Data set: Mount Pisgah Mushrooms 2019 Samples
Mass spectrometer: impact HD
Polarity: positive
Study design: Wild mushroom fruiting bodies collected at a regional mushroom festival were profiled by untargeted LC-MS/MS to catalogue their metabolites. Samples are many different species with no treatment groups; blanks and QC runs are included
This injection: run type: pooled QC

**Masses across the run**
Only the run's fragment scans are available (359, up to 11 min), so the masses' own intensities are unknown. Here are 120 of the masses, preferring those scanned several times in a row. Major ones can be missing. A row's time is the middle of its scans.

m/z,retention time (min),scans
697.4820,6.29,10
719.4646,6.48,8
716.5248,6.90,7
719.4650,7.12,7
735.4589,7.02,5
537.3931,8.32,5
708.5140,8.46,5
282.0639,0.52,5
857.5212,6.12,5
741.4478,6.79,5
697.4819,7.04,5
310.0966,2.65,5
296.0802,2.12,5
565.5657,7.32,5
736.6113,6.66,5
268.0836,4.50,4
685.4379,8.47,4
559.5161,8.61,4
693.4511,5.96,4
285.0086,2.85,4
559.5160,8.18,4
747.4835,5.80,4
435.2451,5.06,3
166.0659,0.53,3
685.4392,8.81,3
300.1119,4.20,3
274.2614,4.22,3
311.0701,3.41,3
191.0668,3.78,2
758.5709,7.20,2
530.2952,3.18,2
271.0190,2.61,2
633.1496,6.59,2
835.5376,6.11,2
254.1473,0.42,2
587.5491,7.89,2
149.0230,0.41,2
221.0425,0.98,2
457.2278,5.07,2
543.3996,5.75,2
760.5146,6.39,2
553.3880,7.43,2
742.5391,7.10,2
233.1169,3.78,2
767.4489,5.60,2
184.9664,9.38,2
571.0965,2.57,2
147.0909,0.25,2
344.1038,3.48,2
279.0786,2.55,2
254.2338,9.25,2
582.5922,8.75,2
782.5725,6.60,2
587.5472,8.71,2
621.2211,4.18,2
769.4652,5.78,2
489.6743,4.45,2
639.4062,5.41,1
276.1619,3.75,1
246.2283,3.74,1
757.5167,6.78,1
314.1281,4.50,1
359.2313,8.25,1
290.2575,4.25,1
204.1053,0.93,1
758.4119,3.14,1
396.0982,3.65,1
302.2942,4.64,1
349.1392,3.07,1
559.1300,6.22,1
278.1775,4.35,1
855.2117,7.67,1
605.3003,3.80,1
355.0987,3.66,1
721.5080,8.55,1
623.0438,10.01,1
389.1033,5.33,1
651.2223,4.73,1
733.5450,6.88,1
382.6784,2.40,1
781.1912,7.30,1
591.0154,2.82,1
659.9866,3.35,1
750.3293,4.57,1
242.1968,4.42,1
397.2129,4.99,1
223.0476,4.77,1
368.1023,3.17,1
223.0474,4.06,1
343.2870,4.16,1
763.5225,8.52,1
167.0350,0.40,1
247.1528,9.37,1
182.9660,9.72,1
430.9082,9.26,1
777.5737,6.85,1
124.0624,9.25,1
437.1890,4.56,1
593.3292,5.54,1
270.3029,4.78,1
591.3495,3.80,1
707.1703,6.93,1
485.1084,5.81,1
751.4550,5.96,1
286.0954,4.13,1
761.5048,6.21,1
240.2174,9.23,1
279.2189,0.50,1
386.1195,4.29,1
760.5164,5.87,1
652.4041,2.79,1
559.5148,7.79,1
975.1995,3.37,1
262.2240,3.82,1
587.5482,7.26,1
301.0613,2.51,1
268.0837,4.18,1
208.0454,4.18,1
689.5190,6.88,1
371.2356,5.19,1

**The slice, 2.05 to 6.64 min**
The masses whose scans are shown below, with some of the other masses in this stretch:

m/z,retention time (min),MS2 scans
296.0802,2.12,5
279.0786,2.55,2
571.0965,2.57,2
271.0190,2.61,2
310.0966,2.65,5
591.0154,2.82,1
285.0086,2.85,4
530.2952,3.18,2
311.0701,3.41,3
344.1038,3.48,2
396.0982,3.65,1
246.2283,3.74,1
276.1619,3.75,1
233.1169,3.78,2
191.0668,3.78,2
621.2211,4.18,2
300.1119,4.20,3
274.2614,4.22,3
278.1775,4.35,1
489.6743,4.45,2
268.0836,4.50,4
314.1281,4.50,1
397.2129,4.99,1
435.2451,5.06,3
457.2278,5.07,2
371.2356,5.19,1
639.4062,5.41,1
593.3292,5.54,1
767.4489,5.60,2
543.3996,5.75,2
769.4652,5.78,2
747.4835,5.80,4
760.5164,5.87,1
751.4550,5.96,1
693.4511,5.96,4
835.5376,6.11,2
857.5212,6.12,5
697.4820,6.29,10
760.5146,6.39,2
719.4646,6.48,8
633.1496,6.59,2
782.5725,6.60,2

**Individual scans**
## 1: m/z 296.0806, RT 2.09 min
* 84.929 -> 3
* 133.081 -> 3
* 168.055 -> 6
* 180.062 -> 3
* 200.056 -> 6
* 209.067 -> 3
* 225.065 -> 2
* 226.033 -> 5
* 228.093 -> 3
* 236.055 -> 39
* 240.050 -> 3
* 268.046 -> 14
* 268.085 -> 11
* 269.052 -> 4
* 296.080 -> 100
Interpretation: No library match. No formula scored well. Precursor loses CO to 268.085. Fragments with one fitting formula: 168.055 C10H6N3+.

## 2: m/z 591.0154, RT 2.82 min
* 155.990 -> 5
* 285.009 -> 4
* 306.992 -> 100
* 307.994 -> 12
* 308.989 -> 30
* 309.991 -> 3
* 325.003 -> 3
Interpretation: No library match. Ranked ion formulas (unconfirmed): C22H17NaO16P+, score 0.31.

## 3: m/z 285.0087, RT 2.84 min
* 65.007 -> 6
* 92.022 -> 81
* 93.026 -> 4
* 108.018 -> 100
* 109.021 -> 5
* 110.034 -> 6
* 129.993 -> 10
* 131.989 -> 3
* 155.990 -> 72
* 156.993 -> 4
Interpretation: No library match. No formula scored well.

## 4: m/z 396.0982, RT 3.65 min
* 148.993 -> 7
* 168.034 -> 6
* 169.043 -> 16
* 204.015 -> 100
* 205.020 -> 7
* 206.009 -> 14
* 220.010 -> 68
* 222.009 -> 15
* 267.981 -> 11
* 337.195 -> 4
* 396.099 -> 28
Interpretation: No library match. No formula scored well.

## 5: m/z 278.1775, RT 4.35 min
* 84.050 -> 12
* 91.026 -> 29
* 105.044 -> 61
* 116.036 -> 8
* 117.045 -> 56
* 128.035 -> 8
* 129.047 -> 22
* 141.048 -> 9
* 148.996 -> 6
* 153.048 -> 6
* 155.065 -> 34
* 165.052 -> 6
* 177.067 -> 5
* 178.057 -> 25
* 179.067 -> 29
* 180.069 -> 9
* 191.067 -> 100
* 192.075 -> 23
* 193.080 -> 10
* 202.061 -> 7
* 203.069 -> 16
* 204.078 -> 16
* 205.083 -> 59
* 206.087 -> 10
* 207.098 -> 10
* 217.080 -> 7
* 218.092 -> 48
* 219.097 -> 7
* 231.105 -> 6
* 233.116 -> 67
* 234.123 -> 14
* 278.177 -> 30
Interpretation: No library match. No formula scored well. Fragments with one fitting formula: 128.035 C5H6NO3+.

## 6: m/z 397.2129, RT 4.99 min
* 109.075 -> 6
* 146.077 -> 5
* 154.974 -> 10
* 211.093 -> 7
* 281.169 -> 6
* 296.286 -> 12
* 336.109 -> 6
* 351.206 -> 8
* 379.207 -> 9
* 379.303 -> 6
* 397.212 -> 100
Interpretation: Ion formula probably C23H29N2O4+.

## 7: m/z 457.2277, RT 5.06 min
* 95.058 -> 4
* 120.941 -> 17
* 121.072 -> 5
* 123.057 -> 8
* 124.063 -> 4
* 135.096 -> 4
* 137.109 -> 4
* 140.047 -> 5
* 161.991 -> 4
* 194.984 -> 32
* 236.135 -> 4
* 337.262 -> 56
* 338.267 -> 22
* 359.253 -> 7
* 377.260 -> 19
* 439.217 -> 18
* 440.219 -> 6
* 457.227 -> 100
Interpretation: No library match. No formula scored well. Precursor loses H2O to 439.217, HPO3 to 377.260.

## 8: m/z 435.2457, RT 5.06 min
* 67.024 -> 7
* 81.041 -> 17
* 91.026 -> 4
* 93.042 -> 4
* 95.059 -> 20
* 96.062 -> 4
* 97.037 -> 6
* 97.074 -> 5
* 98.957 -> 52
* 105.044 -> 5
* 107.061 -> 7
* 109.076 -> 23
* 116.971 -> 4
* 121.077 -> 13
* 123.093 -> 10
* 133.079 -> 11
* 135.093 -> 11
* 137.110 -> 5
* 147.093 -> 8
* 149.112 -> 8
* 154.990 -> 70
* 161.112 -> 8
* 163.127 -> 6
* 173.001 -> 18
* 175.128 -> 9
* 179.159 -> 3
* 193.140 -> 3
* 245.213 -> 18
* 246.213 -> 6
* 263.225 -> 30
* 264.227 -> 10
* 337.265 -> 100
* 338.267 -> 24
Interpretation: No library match. No formula scored well. Fragments with one fitting formula: 109.076 C6H9N2+, 107.061 C6H7N2+.

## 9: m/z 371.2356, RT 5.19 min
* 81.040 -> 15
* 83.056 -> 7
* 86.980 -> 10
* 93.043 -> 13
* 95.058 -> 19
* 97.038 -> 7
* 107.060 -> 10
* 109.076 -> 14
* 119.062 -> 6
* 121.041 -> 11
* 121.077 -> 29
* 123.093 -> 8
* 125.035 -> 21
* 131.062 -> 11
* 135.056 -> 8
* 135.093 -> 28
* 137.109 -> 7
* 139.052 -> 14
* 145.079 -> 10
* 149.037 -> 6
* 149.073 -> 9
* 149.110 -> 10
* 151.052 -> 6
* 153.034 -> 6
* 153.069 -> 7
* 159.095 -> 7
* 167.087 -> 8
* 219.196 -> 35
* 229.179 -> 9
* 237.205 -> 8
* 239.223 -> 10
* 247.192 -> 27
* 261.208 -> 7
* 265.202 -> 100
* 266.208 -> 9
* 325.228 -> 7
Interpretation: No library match. No formula scored well. Fragments with one fitting formula: 109.076 C6H9N2+, 107.060 C6H7N2+.

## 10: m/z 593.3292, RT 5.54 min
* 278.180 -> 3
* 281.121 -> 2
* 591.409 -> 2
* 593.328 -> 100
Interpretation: Ion formula probably C40H41N4O+.

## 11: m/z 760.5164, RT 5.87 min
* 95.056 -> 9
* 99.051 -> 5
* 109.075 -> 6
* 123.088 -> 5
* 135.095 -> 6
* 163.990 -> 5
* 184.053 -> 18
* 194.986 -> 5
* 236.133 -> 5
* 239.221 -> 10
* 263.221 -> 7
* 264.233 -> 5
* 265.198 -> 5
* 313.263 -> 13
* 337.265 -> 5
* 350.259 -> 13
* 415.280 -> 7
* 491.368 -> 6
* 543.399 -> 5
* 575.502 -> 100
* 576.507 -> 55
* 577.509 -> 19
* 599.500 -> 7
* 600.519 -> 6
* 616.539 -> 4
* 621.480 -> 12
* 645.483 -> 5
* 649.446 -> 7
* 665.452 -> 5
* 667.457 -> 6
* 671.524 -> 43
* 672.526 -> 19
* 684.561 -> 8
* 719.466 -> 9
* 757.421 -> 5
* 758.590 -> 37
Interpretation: Level 3: PS 34:2 | C40H74NO10P | [M+H]+.
Peak assignments: 263.221 C14H31O4+ | 264.233 C17H30NO+ | 575.502 C37H67O4+ (loss of C3H8NO6P) | 600.519 C35H70NO6+ (loss of C5H5O4P) | 645.483 C36H70O7P+ (loss of C4H5NO3) | 649.446 C34H66O9P+ (loss of C6H9NO) | 665.452 C38H66O7P+

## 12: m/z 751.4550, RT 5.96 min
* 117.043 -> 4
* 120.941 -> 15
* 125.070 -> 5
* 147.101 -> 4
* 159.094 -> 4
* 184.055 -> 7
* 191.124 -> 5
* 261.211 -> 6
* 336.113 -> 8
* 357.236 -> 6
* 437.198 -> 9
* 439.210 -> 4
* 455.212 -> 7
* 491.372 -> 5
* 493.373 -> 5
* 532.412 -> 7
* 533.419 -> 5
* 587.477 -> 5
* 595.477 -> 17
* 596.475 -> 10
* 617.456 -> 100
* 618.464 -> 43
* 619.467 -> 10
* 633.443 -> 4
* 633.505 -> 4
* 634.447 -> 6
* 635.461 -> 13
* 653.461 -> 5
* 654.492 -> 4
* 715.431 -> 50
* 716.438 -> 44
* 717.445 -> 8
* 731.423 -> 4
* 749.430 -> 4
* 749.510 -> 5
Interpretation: Ion formula probably C39H69NaO10P+. Another ion of the same compound would help confirm this.
Peak assignments: 147.101 C7H15O3+ | 439.210 C19H36O9P+ | 596.475 C37H65NaO4+• | 617.456 C34H66O7P+ (loss of C5H3NaO3)

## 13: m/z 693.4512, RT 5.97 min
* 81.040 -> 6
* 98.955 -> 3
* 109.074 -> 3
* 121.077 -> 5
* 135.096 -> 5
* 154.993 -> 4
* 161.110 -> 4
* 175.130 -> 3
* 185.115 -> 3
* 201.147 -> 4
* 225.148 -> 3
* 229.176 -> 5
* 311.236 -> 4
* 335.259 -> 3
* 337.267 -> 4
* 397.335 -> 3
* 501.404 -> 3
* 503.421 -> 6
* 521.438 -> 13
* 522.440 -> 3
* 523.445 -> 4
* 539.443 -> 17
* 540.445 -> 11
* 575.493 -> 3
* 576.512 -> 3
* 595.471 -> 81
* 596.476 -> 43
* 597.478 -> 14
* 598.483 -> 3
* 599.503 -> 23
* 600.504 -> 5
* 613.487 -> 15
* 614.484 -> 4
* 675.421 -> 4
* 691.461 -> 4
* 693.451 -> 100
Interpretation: Ion formula probably C39H66O8P+. This scan alone may not settle the call.

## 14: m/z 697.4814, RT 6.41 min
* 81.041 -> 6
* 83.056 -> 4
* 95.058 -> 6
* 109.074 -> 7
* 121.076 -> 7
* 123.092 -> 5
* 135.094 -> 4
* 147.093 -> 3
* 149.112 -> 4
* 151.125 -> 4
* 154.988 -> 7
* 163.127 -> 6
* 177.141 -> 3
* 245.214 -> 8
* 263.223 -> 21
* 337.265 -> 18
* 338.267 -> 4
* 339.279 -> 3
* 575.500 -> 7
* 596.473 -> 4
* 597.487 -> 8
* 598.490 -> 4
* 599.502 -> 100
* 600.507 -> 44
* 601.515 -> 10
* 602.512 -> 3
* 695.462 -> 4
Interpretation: C39H70O8P+; most likely C39H69O8P as [M+H]+. No structure assigned. Likely class: Glycerophospholipids.
Peak assignments: 154.988 C6H4O3P+ | 263.223 C14H31O4+ | 575.500 C37H67O4+ (loss of C2H3O4P) | 597.487 C39H65O4+ | 599.502 C39H67O4+ (loss of H3PO4)

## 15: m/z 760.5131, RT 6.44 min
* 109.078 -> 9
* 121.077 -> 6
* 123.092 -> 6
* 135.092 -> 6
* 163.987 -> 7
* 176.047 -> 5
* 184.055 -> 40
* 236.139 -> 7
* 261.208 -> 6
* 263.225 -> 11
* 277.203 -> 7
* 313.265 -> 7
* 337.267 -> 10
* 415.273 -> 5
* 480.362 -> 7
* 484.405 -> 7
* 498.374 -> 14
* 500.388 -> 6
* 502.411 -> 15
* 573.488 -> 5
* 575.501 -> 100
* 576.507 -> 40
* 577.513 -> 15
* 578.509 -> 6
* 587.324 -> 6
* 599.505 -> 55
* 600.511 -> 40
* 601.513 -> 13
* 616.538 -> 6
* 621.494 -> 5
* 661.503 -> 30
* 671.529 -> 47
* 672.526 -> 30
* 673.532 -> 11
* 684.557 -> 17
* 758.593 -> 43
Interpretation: phosphatidylserine; PS 34:2; C40H74NO10P; [M+H]+.
Peak assignments: 176.047 C6H11NO3P+ | 263.225 C17H29NO+• | 480.362 C28H51NO3P+ | 500.388 C28H55NO4P+ | 502.411 C28H56NO6+ | 573.488 C37H65O4+ (loss of C3H10NO6P) | 575.501 C37H67O4+ (loss of C3H8NO6P) | 599.505 C39H67O4+ | 600.511 C35H71NO4P+ (loss of C5H4O6) | 661.503 C40H69O7+

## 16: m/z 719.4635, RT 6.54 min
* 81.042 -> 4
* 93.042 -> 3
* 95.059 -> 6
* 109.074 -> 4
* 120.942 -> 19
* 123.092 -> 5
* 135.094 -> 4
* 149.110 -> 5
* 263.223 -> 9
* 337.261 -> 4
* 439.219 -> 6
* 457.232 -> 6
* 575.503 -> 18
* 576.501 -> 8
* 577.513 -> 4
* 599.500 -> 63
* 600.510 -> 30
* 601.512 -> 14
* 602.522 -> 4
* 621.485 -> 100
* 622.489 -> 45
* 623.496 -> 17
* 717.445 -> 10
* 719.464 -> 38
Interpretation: Ion formula probably C39H69NaO8P+.
Peak assignments: 457.232 C21H39NaO7P+ | 599.500 C37H68NaO4+ (loss of C2HO4P) | 621.485 C39H66NaO4+ (loss of H3PO4) | 719.464 C39H69NaO8P+ precursor

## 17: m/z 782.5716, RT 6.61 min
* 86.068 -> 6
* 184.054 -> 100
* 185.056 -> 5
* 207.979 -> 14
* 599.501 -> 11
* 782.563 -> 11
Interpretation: Ion formula probably C44H81NO8P+. Another ion of the same compound would help confirm this. Much of the strong signal is not assigned to this ion.

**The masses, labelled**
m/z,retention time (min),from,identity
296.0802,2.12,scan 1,no label
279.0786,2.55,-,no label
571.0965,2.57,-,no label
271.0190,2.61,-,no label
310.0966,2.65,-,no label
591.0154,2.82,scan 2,no label
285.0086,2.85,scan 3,no label
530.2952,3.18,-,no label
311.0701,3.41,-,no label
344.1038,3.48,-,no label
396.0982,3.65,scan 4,no label
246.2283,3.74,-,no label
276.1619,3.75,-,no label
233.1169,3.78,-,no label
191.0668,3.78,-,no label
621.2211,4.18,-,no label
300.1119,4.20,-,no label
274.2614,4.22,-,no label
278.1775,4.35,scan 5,no label
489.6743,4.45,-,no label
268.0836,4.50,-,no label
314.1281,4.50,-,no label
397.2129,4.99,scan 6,tentatively C23H29N2O4+
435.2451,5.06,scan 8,no label
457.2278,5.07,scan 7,no label
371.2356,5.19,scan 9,no label
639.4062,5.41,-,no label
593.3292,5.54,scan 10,tentatively C40H41N4O+
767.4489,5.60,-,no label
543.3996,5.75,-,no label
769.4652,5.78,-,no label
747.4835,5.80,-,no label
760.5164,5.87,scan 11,"PS 34:2, C40H74NO10P [M+H]+"
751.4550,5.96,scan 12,tentatively C39H69NaO10P+
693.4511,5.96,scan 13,tentatively C39H66O8P+
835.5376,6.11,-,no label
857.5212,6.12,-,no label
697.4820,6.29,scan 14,probably C39H69O8P [M+H]+
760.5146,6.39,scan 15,"PS 34:2, C40H74NO10P [M+H]+"
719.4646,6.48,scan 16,tentatively C39H69NaO8P+
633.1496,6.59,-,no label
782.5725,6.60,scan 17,tentatively C44H81NO8P+ (the spectrum may be mixed)